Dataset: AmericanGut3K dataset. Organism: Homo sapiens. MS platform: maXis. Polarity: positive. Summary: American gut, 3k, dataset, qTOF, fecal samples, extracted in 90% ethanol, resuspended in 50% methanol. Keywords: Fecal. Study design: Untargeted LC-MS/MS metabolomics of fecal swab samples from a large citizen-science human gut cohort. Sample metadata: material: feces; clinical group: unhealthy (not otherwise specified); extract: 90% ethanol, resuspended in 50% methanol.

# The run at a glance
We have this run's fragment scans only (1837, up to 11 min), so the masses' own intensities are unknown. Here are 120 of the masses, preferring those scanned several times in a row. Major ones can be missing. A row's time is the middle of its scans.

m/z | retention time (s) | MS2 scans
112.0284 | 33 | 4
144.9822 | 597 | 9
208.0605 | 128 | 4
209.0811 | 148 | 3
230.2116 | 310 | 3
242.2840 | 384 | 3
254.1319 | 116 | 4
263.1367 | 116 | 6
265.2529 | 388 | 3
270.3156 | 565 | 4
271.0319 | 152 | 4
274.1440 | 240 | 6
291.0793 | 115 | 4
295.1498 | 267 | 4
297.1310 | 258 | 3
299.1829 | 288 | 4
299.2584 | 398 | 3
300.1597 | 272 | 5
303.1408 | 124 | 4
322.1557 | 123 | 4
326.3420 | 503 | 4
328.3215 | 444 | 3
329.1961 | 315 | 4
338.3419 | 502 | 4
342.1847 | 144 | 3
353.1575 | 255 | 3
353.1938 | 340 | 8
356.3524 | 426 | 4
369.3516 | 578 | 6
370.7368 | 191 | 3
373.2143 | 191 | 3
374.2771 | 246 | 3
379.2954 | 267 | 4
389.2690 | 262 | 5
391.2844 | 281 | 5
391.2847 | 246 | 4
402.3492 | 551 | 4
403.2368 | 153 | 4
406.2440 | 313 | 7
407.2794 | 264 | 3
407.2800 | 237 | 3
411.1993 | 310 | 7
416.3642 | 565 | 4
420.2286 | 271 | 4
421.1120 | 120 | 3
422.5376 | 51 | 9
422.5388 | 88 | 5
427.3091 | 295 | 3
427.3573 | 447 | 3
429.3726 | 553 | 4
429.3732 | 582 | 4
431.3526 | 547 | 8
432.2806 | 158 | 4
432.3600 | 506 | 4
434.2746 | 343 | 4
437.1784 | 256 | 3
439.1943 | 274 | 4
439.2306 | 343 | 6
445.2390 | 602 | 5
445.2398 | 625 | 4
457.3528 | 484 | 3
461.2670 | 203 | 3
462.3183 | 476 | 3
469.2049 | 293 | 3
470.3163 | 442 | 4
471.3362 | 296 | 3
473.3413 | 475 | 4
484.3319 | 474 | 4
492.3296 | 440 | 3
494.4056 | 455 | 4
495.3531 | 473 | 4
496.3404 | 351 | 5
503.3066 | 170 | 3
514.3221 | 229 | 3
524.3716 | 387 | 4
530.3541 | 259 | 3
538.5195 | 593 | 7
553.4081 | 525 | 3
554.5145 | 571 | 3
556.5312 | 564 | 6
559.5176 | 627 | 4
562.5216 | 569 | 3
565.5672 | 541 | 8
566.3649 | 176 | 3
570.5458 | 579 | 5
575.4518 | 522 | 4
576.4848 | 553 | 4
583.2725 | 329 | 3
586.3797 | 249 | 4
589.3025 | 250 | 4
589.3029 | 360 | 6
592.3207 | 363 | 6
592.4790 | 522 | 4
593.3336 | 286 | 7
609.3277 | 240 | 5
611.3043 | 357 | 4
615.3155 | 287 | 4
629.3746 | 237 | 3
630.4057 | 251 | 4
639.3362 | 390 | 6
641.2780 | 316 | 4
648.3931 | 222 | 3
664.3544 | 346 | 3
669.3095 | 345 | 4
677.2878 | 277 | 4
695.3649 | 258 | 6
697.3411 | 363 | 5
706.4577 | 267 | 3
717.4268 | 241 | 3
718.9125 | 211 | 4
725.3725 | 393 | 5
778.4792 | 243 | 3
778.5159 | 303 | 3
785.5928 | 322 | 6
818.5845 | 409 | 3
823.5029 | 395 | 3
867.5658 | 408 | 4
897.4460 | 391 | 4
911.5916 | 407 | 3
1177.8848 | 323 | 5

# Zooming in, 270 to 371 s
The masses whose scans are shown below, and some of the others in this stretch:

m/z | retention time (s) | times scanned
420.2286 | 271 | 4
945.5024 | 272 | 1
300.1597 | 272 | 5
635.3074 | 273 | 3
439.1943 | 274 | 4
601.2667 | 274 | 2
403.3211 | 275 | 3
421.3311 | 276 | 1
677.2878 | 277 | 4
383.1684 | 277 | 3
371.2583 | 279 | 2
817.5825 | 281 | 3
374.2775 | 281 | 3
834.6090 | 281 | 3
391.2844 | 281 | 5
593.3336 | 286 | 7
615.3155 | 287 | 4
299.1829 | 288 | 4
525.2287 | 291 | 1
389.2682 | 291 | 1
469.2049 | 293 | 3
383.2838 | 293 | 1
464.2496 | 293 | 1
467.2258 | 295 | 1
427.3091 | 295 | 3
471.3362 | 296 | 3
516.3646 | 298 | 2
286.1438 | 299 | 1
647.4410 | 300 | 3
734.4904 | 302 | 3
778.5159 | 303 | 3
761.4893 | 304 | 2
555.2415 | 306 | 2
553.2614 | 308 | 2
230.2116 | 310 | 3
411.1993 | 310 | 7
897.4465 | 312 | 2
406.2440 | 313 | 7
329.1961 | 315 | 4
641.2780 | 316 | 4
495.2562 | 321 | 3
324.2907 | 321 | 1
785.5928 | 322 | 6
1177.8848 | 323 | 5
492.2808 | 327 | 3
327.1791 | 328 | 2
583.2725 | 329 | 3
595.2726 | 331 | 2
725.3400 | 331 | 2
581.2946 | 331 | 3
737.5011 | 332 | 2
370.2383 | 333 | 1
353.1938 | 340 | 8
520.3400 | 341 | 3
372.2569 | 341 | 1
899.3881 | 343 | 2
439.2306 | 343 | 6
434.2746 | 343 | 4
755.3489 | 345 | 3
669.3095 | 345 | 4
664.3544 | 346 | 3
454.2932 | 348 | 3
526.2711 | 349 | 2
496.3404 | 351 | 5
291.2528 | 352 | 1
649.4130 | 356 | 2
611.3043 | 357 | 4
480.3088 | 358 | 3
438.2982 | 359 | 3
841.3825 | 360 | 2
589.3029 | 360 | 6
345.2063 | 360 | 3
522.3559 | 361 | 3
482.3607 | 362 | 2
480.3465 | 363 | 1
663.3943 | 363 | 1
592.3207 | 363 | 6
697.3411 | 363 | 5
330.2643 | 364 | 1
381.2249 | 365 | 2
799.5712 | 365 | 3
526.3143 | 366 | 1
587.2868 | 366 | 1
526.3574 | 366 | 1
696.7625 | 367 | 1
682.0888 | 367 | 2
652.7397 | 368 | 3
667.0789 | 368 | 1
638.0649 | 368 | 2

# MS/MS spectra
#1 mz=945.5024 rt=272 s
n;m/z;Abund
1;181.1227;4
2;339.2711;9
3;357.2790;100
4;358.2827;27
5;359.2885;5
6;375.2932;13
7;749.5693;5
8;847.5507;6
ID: The ion is C48H81O14S2+. Estimated probability 0.99. Likely class: Steroids and steroid derivatives.
Structure candidates for C24H40O7S [2M+H]+, most likely first:
  13% Ursodeoxycholic acid 3-sulfate, CC(CCC(=O)O)C1CCC2C3C(O)CC4CC(OS(=O)(=O)O)CCC4(C)C3CCC12C
  12% CC(CCC(=O)O)C1CCC2C3CCC4CC(OS(=O)(=O)O)CCC4(C)C3CC(O)C12C
  6% deoxycholic acid 12-sulfate, CC(CCC(=O)O)C1CCC2C3CCC4CC(O)CCC4(C)C3CC(OS(=O)(=O)O)C12C
  4% Chenodeoxycholic acid sulfate, CC(CCC(=O)O)C1CCC2C3C(OS(=O)(=O)O)CC4CC(O)CCC4(C)C3CCC12C
  65% not listed

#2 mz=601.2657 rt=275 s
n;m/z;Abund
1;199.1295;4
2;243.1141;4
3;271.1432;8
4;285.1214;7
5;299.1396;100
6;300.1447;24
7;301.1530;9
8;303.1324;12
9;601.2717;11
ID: Likely formula C33H36N4O7 ([M+H]+, ion C33H37N4O7+). Estimated probability 0.91. Likely class: Tetrapyrroles and derivatives.

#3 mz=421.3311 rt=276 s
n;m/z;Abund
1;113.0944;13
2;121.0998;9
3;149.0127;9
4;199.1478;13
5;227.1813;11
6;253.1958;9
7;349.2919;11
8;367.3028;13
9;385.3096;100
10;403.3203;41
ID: Peaks explained: 403.3203 C26H43O3+, 385.3096 C26H41O2+. The ion is C26H45O4+. Estimated probability 1.00. Likely class: Steroids and steroid derivatives.
Structure candidates for C26H44O4 [M+H]+, most likely first:
  26% Obeticholic acid, CCC1C(O)C2C3CCC(C(C)CCC(=O)O)C3(C)CCC2C2(C)CCC(O)CC12
  13% COC(=O)CCC(C)C1CCC2C3C(CCC12C)C1(C)CCC(O)CC1CC3(C)O
  9% CCOC(=O)CCC(C)C1CCC2C3CCC4CC(O)CCC4(C)C3CC(O)C12C
  7% CCC1(O)CC2CC(O)CCC2(C)C2CCC3(C)C(C(C)CCC(=O)O)CCC3C21
  45% not listed

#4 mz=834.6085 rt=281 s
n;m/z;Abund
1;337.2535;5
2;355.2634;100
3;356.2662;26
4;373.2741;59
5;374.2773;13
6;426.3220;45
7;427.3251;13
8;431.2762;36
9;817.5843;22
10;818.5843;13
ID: The ion is C48H84NO10+. Estimated probability 0.97. Likely class: Steroids and steroid derivatives.

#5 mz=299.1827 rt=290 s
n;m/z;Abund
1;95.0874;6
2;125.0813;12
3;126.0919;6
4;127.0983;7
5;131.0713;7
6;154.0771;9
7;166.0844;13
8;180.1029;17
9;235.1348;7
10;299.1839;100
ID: Small ions: 127.0983 C5H11N4+. No formula scored well. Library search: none.

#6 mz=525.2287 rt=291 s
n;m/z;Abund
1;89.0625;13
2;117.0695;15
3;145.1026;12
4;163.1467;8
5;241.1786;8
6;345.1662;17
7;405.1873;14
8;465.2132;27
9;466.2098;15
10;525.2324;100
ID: Precursor loses C6H12O6 to 345.1662. Ion formula probably C24H38NaO11+. A better scan would help confirm this.

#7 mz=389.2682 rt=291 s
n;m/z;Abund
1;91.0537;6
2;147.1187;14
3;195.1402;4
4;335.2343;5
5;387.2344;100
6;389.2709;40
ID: The ion is C24H37O4+. A better scan would help confirm this. Much of the strong signal is not assigned to this ion.

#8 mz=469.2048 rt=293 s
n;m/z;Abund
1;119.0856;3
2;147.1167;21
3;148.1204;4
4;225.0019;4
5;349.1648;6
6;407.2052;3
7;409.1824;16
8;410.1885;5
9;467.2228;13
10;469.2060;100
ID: Ion formula probably C21H34NaO10+. A better scan would help confirm this. Estimated probability 0.80.

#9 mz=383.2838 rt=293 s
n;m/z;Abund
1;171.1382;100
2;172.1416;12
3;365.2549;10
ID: Ion formula probably C18H40NO7+. The selected precursor is its M+1 isotope peak. Estimated probability 0.64.

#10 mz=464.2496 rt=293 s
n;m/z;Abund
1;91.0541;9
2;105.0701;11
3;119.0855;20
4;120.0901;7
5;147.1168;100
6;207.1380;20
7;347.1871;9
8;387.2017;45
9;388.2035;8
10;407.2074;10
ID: Ion formula probably C21H38NO10+. Estimated probability 0.66.

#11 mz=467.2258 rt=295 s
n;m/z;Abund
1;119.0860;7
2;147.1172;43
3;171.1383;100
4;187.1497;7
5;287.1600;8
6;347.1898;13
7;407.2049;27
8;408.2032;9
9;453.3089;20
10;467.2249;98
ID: Precursor loses C2H4O2 to 407.2049. Ion formula probably C22H36NaO9+. A better scan would help confirm this. Estimated probability 0.75.

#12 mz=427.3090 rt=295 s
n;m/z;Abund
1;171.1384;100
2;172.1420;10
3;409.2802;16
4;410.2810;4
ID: Small ions: 171.1384 C10H19O2+. Ranked ion formulas (unconfirmed): C22H43N4O2S+, score 0.13. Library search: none.

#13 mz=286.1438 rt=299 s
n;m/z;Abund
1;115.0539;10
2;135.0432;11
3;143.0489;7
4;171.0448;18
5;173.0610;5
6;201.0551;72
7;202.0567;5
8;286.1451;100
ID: Assigned product ions: 201.0551 C12H9O3+, 171.0448 C11H7O2+. The ion is C17H20NO3+. Estimated probability 1.00. Likely class: Benzodioxoles.

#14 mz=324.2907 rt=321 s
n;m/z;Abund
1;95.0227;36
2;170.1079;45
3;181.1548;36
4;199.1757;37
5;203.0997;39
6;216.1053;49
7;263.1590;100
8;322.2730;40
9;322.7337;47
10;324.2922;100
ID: Ion formula probably C20H38NO2+. A better scan would help confirm this.

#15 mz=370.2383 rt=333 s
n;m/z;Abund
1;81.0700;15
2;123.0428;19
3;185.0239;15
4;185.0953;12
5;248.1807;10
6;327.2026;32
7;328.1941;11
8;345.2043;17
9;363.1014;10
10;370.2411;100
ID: Small ions: 81.0700 C6H9+. No formula scored well. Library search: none.

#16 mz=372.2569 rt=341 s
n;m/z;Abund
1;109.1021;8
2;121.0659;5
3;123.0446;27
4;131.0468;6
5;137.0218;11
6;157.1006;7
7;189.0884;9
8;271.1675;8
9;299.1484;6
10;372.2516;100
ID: Small ions: 123.0446 C7H7O2+. No formula scored well. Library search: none.

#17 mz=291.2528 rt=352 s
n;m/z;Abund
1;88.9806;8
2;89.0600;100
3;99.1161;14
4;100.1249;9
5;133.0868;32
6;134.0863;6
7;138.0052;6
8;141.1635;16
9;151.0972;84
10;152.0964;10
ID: Likely formula C16H34O4 ([M+H]+, ion C16H35O4+). Estimated probability 0.94. Likely class: Organooxygen compounds.

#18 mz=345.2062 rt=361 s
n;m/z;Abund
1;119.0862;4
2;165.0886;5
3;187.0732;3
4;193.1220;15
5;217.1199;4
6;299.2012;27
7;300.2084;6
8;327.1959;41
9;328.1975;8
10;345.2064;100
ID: Precursor loses H2O to 327.1959, CH2O2 to 299.2012. Tentatively 11-Nor-9-carboxy-.DELTA.9-THC, CCCCCc1cc(O)c2c(c1)OC(C)(C)C1CCC(C(=O)O)=CC21 (C21H28O4, [M+H]+). Estimated probability 0.62.
Structure candidates for C21H28O4 [M+H]+, most likely first:
  62% 11-Nor-9-carboxy-.DELTA.9-THC, CCCCCc1cc(O)c2c(c1)OC(C)(C)C1CCC(C(=O)O)=CC21
  14% C=C(C)C1CCC(C(=O)O)=CC1c1c(O)cc(CCCCC)cc1O
  24% not listed

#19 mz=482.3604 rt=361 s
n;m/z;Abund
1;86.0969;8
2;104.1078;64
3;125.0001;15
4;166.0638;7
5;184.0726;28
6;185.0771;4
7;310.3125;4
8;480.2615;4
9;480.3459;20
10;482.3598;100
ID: Fragments: 184.0726 C5H15NO4P+, 166.0638 C5H13NO3P+, 125.0001 C2H6O4P+, 104.1078 C5H14NO+, 86.0969 C5H12N+. Likely the lipid LPC O-16:0 (C24H52NO6P, [M+H]+). Estimated probability 0.72.

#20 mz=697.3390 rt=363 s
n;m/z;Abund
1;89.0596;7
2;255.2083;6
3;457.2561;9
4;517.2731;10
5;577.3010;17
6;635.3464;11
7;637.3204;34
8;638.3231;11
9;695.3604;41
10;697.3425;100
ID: Ion formula probably C33H54NaO14+. A better scan would help confirm this.

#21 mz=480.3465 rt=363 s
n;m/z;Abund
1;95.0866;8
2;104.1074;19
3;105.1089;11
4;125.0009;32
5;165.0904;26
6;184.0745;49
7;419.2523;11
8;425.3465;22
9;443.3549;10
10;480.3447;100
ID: Ion formula probably C24H51NO6P+. A better scan would help confirm this.

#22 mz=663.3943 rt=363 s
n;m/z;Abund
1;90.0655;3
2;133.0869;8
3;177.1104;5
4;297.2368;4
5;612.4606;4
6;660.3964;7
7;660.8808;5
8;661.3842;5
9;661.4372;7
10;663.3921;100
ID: Ion formula probably C33H59O13+. A better scan would help confirm this.

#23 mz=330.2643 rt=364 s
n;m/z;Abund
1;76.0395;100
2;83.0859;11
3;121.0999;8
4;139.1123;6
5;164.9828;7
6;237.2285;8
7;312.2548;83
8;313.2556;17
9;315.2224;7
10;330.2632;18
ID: Precursor loses H2O to 312.2548. Tentatively 3-hydroxyhexadecanoyl glycine, CCCCCCCCCCCCCC(O)CC(=O)NCC(=O)O or a related isomer (C18H35NO4, [M+H]+). A better scan would help confirm this. Estimated probability 0.54.
Structure candidates for C18H35NO4 [M+H]+, most likely first:
  27% 3-hydroxyhexadecanoyl glycine, CCCCCCCCCCCCCC(O)CC(=O)NCC(=O)O
  73% not listed

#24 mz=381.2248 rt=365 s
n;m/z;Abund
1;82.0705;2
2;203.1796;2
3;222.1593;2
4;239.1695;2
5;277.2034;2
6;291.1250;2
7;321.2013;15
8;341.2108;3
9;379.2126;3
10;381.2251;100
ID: Ion formula probably C19H34NaO6+. A better scan would help confirm this.

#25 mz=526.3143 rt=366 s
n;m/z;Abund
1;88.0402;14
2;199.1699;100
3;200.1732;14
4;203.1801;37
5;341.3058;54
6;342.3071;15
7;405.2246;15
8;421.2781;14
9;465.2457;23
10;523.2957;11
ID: Tentatively the lipid LPS 18:0 (C24H48NO9P, [M+H]+). A better scan would help confirm this. Estimated probability 0.64.

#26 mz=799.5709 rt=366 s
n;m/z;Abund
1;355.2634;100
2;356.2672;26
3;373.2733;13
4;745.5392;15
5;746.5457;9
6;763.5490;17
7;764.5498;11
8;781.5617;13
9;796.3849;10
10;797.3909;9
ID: Precursor loses H2O to 781.5617, 2 H2O to 763.5490, 3 H2O to 745.5392. Fragment formulas: 763.5490 C48H75O7+, 745.5392 C48H73O6+, 355.2634 C24H35O2+. Tentatively CC(CCC(=O)OC1CCC2(C)C(C1)CC(O)C1C2CC(O)C2(C)C(C(C)CCC(=O)O)CCC12)C1CCC2C3C(O)CC4CC(O)CCC4(C)C3CC(O)C12C or a related isomer (C48H78O9, [M+H]+). Estimated probability 0.52.
Structure candidates for C48H78O9 [M+H]+, most likely first:
  29% CC(CCC(=O)OC1CCC2(C)C(C1)CC(O)C1C2CC(O)C2(C)C(C(C)CCC(=O)O)CCC12)C1CCC2C3C(O)CC4CC(O)CCC4(C)C3CC(O)C12C
  7% CC(CCC(=O)OC(=O)CCC(C)C1CCC2C3C(O)CC4CC(O)CCC4(C)C3CC(O)C12C)C1CCC2C3C(O)CC4CC(O)CCC4(C)C3CC(O)C12C
  64% not listed

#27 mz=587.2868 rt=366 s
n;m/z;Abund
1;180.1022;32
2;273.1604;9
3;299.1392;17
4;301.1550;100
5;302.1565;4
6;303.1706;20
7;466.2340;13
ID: Ion formula probably C33H39N4O6+. A better scan would help confirm this. Estimated probability 0.79.

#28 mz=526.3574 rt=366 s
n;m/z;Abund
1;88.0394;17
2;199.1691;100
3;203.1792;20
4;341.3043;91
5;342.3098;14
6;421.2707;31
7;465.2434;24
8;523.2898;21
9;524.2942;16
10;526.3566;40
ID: Ion formula probably C29H52NO5S+. This spectrum alone may not be enough to confirm it. Estimated probability 0.57.

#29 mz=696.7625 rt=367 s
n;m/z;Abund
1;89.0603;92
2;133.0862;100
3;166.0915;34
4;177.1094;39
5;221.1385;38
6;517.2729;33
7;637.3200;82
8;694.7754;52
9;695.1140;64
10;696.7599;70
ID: Small ions: 89.0603 C4H9O2+. No formula scored well. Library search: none.

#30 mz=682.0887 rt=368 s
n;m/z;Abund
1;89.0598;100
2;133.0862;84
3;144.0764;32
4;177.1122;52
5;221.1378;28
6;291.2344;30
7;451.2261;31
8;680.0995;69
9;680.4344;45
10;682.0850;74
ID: Small ions: 144.0764 C5H10N3O2+, 89.0598 C4H9O2+. No formula scored well. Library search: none.

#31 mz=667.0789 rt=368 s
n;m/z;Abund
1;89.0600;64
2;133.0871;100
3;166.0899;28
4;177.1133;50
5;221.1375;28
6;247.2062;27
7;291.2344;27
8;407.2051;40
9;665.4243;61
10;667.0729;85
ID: Small ions: 89.0600 C4H9O2+. No formula scored well. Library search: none.

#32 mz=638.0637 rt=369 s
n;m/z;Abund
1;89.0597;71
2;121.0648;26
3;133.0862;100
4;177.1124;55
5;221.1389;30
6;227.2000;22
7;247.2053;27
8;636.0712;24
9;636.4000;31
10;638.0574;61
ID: Small ions: 121.0648 C8H9O+, 89.0597 C4H9O2+. No formula scored well. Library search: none.

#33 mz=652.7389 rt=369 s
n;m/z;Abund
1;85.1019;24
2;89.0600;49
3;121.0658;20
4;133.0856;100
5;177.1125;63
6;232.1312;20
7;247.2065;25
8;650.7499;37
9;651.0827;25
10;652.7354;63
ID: Small ions: 89.0600 C4H9O2+. No formula scored well. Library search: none.

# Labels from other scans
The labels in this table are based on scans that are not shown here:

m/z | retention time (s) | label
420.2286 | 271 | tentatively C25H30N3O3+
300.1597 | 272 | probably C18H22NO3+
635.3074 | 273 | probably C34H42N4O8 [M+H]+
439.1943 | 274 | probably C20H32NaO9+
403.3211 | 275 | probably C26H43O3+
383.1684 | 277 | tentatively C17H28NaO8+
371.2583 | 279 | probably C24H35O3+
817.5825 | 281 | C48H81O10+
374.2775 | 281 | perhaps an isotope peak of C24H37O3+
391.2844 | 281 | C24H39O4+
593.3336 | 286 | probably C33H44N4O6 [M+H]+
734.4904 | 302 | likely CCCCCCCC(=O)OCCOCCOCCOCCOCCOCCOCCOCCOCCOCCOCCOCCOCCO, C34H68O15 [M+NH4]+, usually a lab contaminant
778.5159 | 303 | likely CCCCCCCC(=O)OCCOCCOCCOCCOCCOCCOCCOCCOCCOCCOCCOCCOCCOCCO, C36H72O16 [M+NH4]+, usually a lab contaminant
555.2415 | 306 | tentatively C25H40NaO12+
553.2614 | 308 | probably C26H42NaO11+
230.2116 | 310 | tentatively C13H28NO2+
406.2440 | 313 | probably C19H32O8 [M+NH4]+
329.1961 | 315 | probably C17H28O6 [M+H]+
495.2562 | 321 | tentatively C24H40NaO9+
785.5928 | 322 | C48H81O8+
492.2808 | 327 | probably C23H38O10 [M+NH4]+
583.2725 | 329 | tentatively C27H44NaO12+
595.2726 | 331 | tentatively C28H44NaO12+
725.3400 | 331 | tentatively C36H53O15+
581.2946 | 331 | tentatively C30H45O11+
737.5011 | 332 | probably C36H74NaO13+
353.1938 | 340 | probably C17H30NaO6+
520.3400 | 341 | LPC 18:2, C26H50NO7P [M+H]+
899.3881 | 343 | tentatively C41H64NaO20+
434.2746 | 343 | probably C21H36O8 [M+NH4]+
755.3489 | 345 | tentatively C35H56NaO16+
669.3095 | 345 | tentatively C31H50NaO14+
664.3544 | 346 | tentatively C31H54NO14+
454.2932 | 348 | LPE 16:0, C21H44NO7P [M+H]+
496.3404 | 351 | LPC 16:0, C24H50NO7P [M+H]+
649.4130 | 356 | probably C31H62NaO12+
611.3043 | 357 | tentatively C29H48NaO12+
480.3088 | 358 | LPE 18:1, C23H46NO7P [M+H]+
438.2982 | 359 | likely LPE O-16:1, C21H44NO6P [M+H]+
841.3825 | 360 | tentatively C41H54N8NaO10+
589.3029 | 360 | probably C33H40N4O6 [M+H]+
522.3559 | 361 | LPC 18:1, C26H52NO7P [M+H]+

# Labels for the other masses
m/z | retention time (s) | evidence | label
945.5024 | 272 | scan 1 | C48H81O14S2+
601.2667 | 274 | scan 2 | probably C33H36N4O7 [M+H]+
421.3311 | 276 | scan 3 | C26H45O4+
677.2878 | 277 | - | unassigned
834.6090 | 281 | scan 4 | C48H84NO10+
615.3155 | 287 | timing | probably [M+Na]+ of the molecule that gives 593.3336 (C33H44N4O6)
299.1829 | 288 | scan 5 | unassigned
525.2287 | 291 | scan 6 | tentatively C24H38NaO11+
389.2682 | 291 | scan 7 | probably C24H37O4+ (the spectrum may be mixed)
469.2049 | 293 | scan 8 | tentatively C21H34NaO10+
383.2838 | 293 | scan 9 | perhaps an isotope peak of C18H40NO7+
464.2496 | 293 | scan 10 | tentatively C21H38NO10+
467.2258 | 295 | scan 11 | tentatively C22H36NaO9+
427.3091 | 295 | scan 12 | unassigned
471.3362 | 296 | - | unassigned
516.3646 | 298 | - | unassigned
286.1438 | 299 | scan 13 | C17H20NO3+
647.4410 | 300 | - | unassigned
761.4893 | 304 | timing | probably [M+H]+ of the molecule that gives 778.5159 (C36H72O16), usually a lab contaminant
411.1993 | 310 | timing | probably [M+Na]+ of the molecule that gives 406.2440 (C19H32O8)
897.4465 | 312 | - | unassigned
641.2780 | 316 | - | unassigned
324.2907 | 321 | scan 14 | tentatively C20H38NO2+
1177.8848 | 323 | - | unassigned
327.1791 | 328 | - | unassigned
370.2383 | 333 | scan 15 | unassigned
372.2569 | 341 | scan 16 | unassigned
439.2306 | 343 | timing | probably [M+Na]+ of the molecule that gives 434.2746 (C21H36O8)
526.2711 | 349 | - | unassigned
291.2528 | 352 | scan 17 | probably C16H34O4 [M+H]+
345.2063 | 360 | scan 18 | tentatively 11-Nor-9-carboxy-.DELTA.9-THC, C21H28O4 [M+H]+
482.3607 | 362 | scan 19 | likely LPC O-16:0, C24H52NO6P [M+H]+
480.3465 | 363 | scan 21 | tentatively C24H51NO6P+
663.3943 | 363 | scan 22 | tentatively C33H59O13+
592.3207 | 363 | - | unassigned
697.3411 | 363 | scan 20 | tentatively C33H54NaO14+
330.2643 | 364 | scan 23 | tentatively 3-hydroxyhexadecanoyl glycine or an isomer, C18H35NO4 [M+H]+
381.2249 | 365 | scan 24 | tentatively C19H34NaO6+
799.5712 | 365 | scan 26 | tentatively CC(CCC(=O)OC1CCC2(C)C(C1)CC(O)C1C2CC(O)C2(C)C(C(C)CCC(=O)O)CCC12)C1CCC2C3C(O)CC4CC(O)CCC4(C)C3CC(O)C12C or an isomer, C48H78O9 [M+H]+
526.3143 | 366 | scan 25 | tentatively LPS 18:0, C24H48NO9P [M+H]+
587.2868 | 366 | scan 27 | tentatively C33H39N4O6+
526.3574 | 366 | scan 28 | tentatively C29H52NO5S+
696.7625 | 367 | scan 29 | unassigned
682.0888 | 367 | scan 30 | unassigned
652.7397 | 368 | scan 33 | unassigned
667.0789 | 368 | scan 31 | unassigned
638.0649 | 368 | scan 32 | unassigned

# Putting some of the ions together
- At 286 s, 2 masses probably come from one molecule, C33H44N4O6: 593.3336 [M+H]+ and 615.3155 [M+Na]+.
- At 303 s, 2 masses probably come from one molecule, likely CCCCCCCC(=O)OCCOCCOCCOCCOCCOCCOCCOCCOCCOCCOCCOCCOCCOCCO (C36H72O16), usually a lab contaminant: 778.5159 [M+NH4]+ and 761.4893 [M+H]+.
- At 313 s, 2 masses probably come from one molecule, C19H32O8: 406.2440 [M+NH4]+ and 411.1993 [M+Na]+.
- At 343 s, 2 masses probably come from one molecule, C21H36O8: 434.2746 [M+NH4]+ and 439.2306 [M+Na]+.